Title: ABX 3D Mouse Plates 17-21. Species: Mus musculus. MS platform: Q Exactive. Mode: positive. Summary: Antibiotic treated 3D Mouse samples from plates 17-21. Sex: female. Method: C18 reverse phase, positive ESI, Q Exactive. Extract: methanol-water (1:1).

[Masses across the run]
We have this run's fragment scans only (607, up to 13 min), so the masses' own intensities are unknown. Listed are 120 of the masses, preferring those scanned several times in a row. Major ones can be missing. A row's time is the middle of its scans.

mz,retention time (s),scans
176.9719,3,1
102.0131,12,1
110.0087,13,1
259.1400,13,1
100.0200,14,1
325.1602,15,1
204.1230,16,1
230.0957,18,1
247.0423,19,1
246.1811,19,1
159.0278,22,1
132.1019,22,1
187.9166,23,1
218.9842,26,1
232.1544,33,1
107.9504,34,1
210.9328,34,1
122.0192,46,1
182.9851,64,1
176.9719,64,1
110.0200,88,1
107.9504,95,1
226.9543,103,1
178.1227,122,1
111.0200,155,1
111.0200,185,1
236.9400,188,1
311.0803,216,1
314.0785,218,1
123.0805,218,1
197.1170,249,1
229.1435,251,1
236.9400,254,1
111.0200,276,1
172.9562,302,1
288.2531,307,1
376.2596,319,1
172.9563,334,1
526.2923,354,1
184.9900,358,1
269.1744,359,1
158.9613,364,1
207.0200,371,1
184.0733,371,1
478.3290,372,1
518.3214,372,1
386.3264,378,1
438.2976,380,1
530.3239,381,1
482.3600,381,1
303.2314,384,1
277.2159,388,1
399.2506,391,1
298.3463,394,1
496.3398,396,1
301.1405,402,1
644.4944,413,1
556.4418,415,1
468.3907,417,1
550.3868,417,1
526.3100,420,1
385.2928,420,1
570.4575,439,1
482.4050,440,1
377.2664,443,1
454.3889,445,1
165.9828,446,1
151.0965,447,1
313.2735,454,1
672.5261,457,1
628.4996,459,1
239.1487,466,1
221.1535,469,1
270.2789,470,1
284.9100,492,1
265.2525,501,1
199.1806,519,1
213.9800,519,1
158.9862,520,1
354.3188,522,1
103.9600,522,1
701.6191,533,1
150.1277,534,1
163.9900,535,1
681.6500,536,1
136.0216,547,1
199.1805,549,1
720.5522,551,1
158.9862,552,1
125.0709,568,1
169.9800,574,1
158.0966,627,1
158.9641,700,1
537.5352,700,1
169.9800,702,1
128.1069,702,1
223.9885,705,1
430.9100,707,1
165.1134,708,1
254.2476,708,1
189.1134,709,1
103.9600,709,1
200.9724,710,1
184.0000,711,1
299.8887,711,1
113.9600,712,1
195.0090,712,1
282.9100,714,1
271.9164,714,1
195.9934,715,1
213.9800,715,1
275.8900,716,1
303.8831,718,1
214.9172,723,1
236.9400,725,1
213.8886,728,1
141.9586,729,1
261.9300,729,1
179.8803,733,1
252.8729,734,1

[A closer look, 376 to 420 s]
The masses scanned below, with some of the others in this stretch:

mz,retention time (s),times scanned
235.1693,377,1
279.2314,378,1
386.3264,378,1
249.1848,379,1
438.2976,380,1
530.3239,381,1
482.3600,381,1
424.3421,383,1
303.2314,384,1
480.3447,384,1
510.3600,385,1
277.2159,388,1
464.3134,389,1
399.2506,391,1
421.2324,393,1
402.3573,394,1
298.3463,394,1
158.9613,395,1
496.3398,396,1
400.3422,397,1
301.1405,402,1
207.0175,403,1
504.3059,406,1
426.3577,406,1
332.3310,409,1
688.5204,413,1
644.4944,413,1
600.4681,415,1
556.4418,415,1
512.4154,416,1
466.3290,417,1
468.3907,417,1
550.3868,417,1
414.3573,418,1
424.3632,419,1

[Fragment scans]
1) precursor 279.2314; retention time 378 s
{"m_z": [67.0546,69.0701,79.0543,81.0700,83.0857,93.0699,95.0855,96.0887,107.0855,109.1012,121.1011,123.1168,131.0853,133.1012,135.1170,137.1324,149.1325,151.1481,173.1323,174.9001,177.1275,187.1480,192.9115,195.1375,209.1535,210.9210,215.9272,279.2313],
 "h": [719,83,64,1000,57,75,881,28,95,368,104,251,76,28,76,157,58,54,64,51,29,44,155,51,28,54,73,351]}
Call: Composition C18H31O2+; not identified further. Likely class: Fatty Acyls.
Peak assignments: 67.0546 = C5H7+; 69.0701 = C5H9+; 79.0543 = C6H7+; 81.0700 = C6H9+; 83.0857 = C6H11+; 93.0699 = C7H9+; 95.0855 = C7H11+; 107.0855 = C8H11+; 109.1012 = C8H13+; 121.1011 = C9H13+; 123.1168 = C9H15+; 131.0853 = C10H11+; 135.1170 = C10H15+; 137.1324 = C10H17+; 149.1325 = C11H17+; 151.1481 = C11H19+; 195.1375 = C12H19O2+ loss of C6H12; 279.2313 = C18H31O2+ (precursor)

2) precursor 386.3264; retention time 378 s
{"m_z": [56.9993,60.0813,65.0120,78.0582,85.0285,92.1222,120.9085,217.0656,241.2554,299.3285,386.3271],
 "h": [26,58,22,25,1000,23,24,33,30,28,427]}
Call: Composition C22H44NO4+; not identified further. Likely class: Fatty Acyls.
Peak assignments: 60.0813 = C3H10N+; 85.0285 = C4H5O2+; 386.3271 = C22H44NO4+ (precursor)

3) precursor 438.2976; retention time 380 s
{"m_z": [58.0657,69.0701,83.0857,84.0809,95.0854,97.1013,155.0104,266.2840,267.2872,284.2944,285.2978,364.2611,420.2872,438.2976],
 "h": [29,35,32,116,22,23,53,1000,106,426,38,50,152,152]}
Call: Lipid LPE O-16:1 (C21H44NO6P, [M+H]+), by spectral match. (ether lysophosphatidylethanolamine).
Peak assignments: 83.0857 = C6H11+; 84.0809 = C5H10N+; 95.0854 = C7H11+; 97.1013 = C7H13+; 155.0104 = C3H8O5P+; 266.2840 = C18H36N+; 284.2944 = C18H38NO+; 364.2611 = C18H39NO4P+ loss of C3H6O2; 420.2872 = C21H43NO5P+ loss of H2O; 438.2976 = C21H45NO6P+ (precursor)

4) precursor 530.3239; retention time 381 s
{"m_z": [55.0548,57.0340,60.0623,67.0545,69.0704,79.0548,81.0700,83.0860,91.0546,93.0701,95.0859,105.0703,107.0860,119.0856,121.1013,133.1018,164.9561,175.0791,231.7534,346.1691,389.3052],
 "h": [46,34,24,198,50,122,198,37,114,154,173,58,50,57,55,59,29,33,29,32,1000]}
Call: lysophosphatidylethanolamine; LPE 22:4; C27H48NO7P; [M+H]+.
Peak assignments: 55.0548 = C4H7+; 67.0545 = C5H7+; 69.0704 = C5H9+; 79.0548 = C6H7+; 81.0700 = C6H9+; 91.0546 = C7H7+; 93.0701 = C7H9+; 95.0859 = C7H11+; 105.0703 = C8H9+; 107.0860 = C8H11+; 119.0856 = C9H11+; 121.1013 = C9H13+; 133.1018 = C10H13+; 389.3052 = C25H41O3+

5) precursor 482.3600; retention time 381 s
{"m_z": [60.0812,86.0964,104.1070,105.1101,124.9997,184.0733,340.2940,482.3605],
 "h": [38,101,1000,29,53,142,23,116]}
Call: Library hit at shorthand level: LPC O-16:0 | C24H52NO6P | [M+H]+. Compound class: ether lysophosphatidylcholine.
Peak assignments: 60.0812 = C3H10N+; 86.0964 = C5H12N+; 104.1070 = C5H14NO+; 124.9997 = C2H6O4P+; 184.0733 = C5H15NO4P+; 482.3605 = C24H53NO6P+ (precursor)

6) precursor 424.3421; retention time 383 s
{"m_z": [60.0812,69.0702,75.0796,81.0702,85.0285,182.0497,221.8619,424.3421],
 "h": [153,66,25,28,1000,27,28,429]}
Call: Composition C25H46NO4+; not identified further. Likely class: Fatty Acyls.
Peak assignments: 60.0812 = C3H10N+; 69.0702 = C5H9+; 85.0285 = C4H5O2+; 424.3421 = C25H46NO4+ (precursor)

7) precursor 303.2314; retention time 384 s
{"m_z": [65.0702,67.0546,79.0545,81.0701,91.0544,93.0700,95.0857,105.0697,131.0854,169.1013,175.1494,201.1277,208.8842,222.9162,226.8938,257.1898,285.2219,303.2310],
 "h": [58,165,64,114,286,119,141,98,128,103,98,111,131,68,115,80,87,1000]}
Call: Composition C20H31O2+; not identified further.
Peak assignments: 67.0546 = C5H7+; 79.0545 = C6H7+; 81.0701 = C6H9+; 91.0544 = C7H7+; 93.0700 = C7H9+; 95.0857 = C7H11+; 105.0697 = C8H9+; 131.0854 = C10H11+; 201.1277 = C14H17O+; 257.1898 = C18H25O+ loss of C2H6O; 285.2219 = C20H29O+ loss of H2O; 303.2310 = C20H31O2+ (precursor)

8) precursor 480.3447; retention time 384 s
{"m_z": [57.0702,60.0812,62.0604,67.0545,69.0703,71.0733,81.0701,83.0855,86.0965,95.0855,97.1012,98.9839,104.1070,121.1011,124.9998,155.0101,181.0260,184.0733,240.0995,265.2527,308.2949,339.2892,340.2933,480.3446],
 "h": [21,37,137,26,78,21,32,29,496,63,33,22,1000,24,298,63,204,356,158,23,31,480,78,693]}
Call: C24H51NO6P+; most likely C24H50NO6P as [M+H]+. No structure assigned. Likely class: Glycerophospholipids.
Peak assignments: 62.0604 = C2H8NO+; 69.0703 = C5H9+; 86.0965 = C5H12N+; 95.0855 = C7H11+; 104.1070 = C5H14NO+; 124.9998 = C2H6O4P+; 155.0101 = C3H8O5P+; 181.0260 = C5H10O5P+; 184.0733 = C5H15NO4P+; 240.0995 = C8H19NO5P+; 339.2892 = C21H39O3+; 480.3446 = C24H51NO6P+ (precursor)

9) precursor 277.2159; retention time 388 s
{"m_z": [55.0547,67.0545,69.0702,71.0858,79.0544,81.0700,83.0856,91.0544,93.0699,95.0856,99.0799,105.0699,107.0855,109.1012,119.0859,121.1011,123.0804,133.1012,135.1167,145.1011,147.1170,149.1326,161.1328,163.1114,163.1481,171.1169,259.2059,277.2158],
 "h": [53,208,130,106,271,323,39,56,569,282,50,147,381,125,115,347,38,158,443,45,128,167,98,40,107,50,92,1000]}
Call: Composition C18H29O2+; not identified further.
Peak assignments: 55.0547 = C4H7+; 67.0545 = C5H7+; 69.0702 = C5H9+; 71.0858 = C5H11+; 79.0544 = C6H7+; 81.0700 = C6H9+; 83.0856 = C6H11+; 91.0544 = C7H7+; 93.0699 = C7H9+; 95.0856 = C7H11+; 99.0799 = C6H11O+; 105.0699 = C8H9+; 107.0855 = C8H11+; 109.1012 = C8H13+; 119.0859 = C9H11+; 121.1011 = C9H13+; 123.0804 = C8H11O+; 133.1012 = C10H13+; 135.1167 = C10H15+; 145.1011 = C11H13+; 147.1170 = C11H15+; 149.1326 = C11H17+; 161.1328 = C12H17+; 163.1114 = C11H15O+; 163.1481 = C12H19+; 259.2059 = C18H27O+ loss of H2O; 277.2158 = C18H29O2+ (precursor)

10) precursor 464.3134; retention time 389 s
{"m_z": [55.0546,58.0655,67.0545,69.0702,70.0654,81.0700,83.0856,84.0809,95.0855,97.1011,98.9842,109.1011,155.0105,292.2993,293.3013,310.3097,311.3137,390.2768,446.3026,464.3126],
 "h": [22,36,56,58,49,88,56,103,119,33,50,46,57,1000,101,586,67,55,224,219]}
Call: C23H47NO6P+; most likely C23H46NO6P as [M+H]+. No structure assigned. Likely class: Glycerophospholipids.
Chance of each structure for C23H46NO6P [M+H]+: CCCCCC=CCC=CCCCCCCCCNCCOP(=O)(O)OCC(O)CO (in silico), p=13%; something else, p=87%
Peak assignments: 67.0545 = C5H7+; 69.0702 = C5H9+; 70.0654 = C4H8N+; 81.0700 = C6H9+; 83.0856 = C6H11+; 84.0809 = C5H10N+; 95.0855 = C7H11+; 98.9842 = H4O4P+; 109.1011 = C8H13+; 155.0105 = C3H8O5P+; 292.2993 = C20H38N+; 310.3097 = C20H40NO+; 390.2768 = C20H41NO4P+ loss of C3H6O2; 446.3026 = C23H45NO5P+ loss of H2O; 464.3126 = C23H47NO6P+ (precursor)

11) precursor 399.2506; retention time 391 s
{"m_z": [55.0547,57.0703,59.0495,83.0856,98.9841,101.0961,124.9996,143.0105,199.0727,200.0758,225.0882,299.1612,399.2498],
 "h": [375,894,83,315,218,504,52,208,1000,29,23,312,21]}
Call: [M+H]+ of C18H39O7P: Tri(butoxyethyl)phosphate, CCCCOCCOP(=O)(OCCOCCCC)OCCOCCCC. Likely class: Organic phosphoric acids and derivatives.
Chance of each structure for C18H39O7P [M+H]+: Tri(butoxyethyl)phosphate, CCCCOCCOP(=O)(OCCOCCCC)OCCOCCCC, p=97%; something else, p=3%
Peak assignments: 55.0547 = C4H7+; 57.0703 = C4H9+ from *CCCC; 59.0495 = C3H7O+; 83.0856 = C6H11+; 98.9841 = H4O4P+; 101.0961 = C6H13O+ from *CCOCCCC; 124.9996 = C2H6O4P+; 143.0105 = C2H8O5P+; 199.0727 = C6H16O5P+; 299.1612 = C12H28O6P+ from *OP(=O)(OCCOCCCC)OCCOCCCC; 399.2498 = C18H40O7P+ (precursor)

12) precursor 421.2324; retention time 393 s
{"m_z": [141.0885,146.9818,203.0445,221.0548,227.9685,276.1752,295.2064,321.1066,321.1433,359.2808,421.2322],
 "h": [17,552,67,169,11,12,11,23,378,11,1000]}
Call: Appears at about the same time as scan 11, and the two masses fit one molecule, C18H39O7P, as [M+H]+ there and [M+Na]+ here. So this ion is probably C18H39NaO7P+.
Chance of each structure for C18H39O7P [M+Na]+: Tri(butoxyethyl)phosphate, CCCCOCCOP(=O)(OCCOCCCC)OCCOCCCC, p=17%; something else, p=83%
Peak assignments: 146.9818 = C2H5NaO4P+; 203.0445 = C6H13NaO4P+; 221.0548 = C6H15NaO5P+; 321.1066 = C11H23NaO7P+; 321.1433 = C12H27NaO6P+; 421.2322 = C18H39NaO7P+ (precursor)

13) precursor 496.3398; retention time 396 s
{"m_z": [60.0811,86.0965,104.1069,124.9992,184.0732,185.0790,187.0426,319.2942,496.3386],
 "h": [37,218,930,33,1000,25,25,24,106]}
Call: Fragments are those of a lysophosphatidylcholine. Mass fits LPC 16:0, C24H50NO7P, as [M+H]+.
Peak assignments: 86.0965 = C5H12N+; 104.1069 = C5H14NO+; 184.0732 = C5H15NO4P+; 496.3386 = C24H51NO7P+ (precursor)

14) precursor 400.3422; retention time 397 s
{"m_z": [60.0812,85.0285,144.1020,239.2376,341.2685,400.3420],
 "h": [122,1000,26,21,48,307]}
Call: Composition C23H46NO4+; not identified further. Likely class: Fatty Acyls.
Peak assignments: 60.0812 = C3H10N+; 85.0285 = C4H5O2+; 341.2685 = C20H37O4+ loss of C3H9N; 400.3420 = C23H46NO4+ (precursor)

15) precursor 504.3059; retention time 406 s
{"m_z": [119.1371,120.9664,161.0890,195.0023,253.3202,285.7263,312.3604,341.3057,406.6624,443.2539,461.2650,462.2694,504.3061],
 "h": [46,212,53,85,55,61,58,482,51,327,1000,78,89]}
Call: Lipid LPE 18:0 (C23H48NO7P, [M+Na]+), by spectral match. Class: lysophosphatidylethanolamine.
Peak assignments: 195.0023 = C3H9NaO6P+; 341.3057 = C21H41O3+; 443.2539 = C21H41NaO6P+ loss of C2H7NO; 461.2650 = C21H43NaO7P+ loss of C2H5N; 504.3061 = C23H48NNaO7P+ (precursor)

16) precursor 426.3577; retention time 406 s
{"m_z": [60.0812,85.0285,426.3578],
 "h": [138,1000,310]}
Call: Composition C25H48NO4+; not identified further. Likely class: Fatty Acyls.
Peak assignments: 60.0812 = C3H10N+; 85.0285 = C4H5O2+; 426.3578 = C25H48NO4+ (precursor)

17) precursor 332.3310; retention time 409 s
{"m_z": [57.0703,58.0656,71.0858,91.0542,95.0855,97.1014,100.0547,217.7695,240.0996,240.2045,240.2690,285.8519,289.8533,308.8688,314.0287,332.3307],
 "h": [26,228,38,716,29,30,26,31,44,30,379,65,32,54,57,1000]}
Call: Composition C23H42N+; not identified further. Likely class: Benzene and substituted derivatives.
Peak assignments: 58.0656 = C3H8N+; 71.0858 = C5H11+; 91.0542 = C7H7+; 97.1014 = C7H13+; 240.2690 = C16H34N+ loss of C7H8; 332.3307 = C23H42N+ (precursor)

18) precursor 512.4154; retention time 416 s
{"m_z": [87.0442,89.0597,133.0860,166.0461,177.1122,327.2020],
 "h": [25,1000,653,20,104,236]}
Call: C26H58NO8+; most likely C26H54O8 as [M+NH4]+. No structure assigned. Likely class: Organooxygen compounds.
Peak assignments: 89.0597 = C4H9O2+; 133.0860 = C6H13O3+; 177.1122 = C8H17O4+; 327.2020 = C14H31O8+

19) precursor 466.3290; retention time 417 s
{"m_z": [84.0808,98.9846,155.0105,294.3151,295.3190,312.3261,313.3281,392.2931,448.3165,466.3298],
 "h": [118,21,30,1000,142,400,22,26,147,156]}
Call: C23H49NO6P+; most likely C23H48NO6P as [M+H]+. No structure assigned. Likely class: Glycerophospholipids.
Chance of each structure for C23H48NO6P [M+H]+: CCCCCCCCC=CCCCCCCCCNCCOP(=O)(O)OCC(O)CO (in silico), p=9%; something else, p=91%
Peak assignments: 84.0808 = C5H10N+; 294.3151 = C20H40N+; 312.3261 = C20H42NO+; 466.3298 = C23H49NO6P+ (precursor)

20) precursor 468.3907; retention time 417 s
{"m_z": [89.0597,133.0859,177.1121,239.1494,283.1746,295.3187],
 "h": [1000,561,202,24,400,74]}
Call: C24H54NO7+; most likely C24H50O7 as [M+NH4]+. No structure assigned. Likely class: Organooxygen compounds.
Chance of each structure for C24H50O7 [M+NH4]+: Hexaethylene glycol monododecyl ether, CCCCCCCCCCCCOCCOCCOCCOCCOCCOCCO, p=15%; CCCCCCCCCCC(C)OCCOCCOCCOCCOCCOCCO (in silico), p=5%; CCCCCCCC(CCCC)OCCOCCOCCOCCOCCOCCO, p=4%; something else, p=76%
Peak assignments: 283.1746 = C12H27O7+

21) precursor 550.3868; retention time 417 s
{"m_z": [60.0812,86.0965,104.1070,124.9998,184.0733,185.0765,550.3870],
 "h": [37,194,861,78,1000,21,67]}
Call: Fragments are those of a lysophosphatidylcholine. Mass fits LPC 20:1, C28H56NO7P, as [M+H]+.
Peak assignments: 86.0965 = C5H12N+; 104.1070 = C5H14NO+; 124.9998 = C2H6O4P+; 184.0733 = C5H15NO4P+; 550.3870 = C28H57NO7P+ (precursor)

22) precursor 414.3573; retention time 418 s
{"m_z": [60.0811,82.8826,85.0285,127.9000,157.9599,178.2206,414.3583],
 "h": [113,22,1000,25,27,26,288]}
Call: Composition C24H48NO4+; not identified further. Likely class: Fatty Acyls.
Peak assignments: 60.0811 = C3H10N+; 85.0285 = C4H5O2+; 414.3583 = C24H48NO4+ (precursor)

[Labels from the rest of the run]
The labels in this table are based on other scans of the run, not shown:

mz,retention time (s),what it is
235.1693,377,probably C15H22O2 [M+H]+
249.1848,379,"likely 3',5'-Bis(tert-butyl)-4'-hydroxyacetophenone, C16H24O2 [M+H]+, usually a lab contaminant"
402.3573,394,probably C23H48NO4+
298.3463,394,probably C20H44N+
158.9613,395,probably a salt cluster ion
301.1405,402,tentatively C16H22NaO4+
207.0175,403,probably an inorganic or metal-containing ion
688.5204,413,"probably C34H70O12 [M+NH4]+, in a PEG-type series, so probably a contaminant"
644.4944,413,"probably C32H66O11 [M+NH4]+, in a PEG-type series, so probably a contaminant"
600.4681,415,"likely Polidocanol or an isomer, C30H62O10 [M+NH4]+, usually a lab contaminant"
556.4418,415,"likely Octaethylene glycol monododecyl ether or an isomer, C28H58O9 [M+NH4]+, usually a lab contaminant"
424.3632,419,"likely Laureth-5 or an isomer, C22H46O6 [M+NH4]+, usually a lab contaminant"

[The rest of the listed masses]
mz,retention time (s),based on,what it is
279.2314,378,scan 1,C18H31O2+
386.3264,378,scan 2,C22H44NO4+
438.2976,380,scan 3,"putatively LPE O-16:1, C21H44NO6P [M+H]+"
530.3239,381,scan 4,"LPE 22:4, C27H48NO7P [M+H]+"
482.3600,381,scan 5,"putatively LPC O-16:0, C24H52NO6P [M+H]+"
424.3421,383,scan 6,C25H46NO4+
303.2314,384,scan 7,C20H31O2+
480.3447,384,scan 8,probably C24H50NO6P [M+H]+
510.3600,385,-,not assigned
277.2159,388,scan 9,C18H29O2+
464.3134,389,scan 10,probably C23H46NO6P [M+H]+
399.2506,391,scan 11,"Tri(butoxyethyl)phosphate, C18H39O7P [M+H]+, usually a lab contaminant"
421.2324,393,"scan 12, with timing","probably [M+Na]+ of the molecule that gives 399.2506 (Tri(butoxyethyl)phosphate), usually a lab contaminant"
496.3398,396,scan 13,"LPC 16:0, C24H50NO7P [M+H]+"
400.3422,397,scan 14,C23H46NO4+
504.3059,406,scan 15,"putatively LPE 18:0, C23H48NO7P [M+Na]+"
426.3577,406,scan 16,C25H48NO4+
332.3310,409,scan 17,C23H42N+
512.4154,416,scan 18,"probably C26H54O8 [M+NH4]+, in a PEG-type series, so probably a contaminant"
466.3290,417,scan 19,probably C23H48NO6P [M+H]+
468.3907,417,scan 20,"probably C24H50O7 [M+NH4]+, in a PEG-type series, so probably a contaminant"
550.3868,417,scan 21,"LPC 20:1, C28H56NO7P [M+H]+"
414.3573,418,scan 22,C24H48NO4+

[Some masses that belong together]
- At 391 s, 2 masses probably come from one molecule, Tri(butoxyethyl)phosphate (C18H39O7P), usually a lab contaminant: 399.2506 [M+H]+ and 421.2324 [M+Na]+.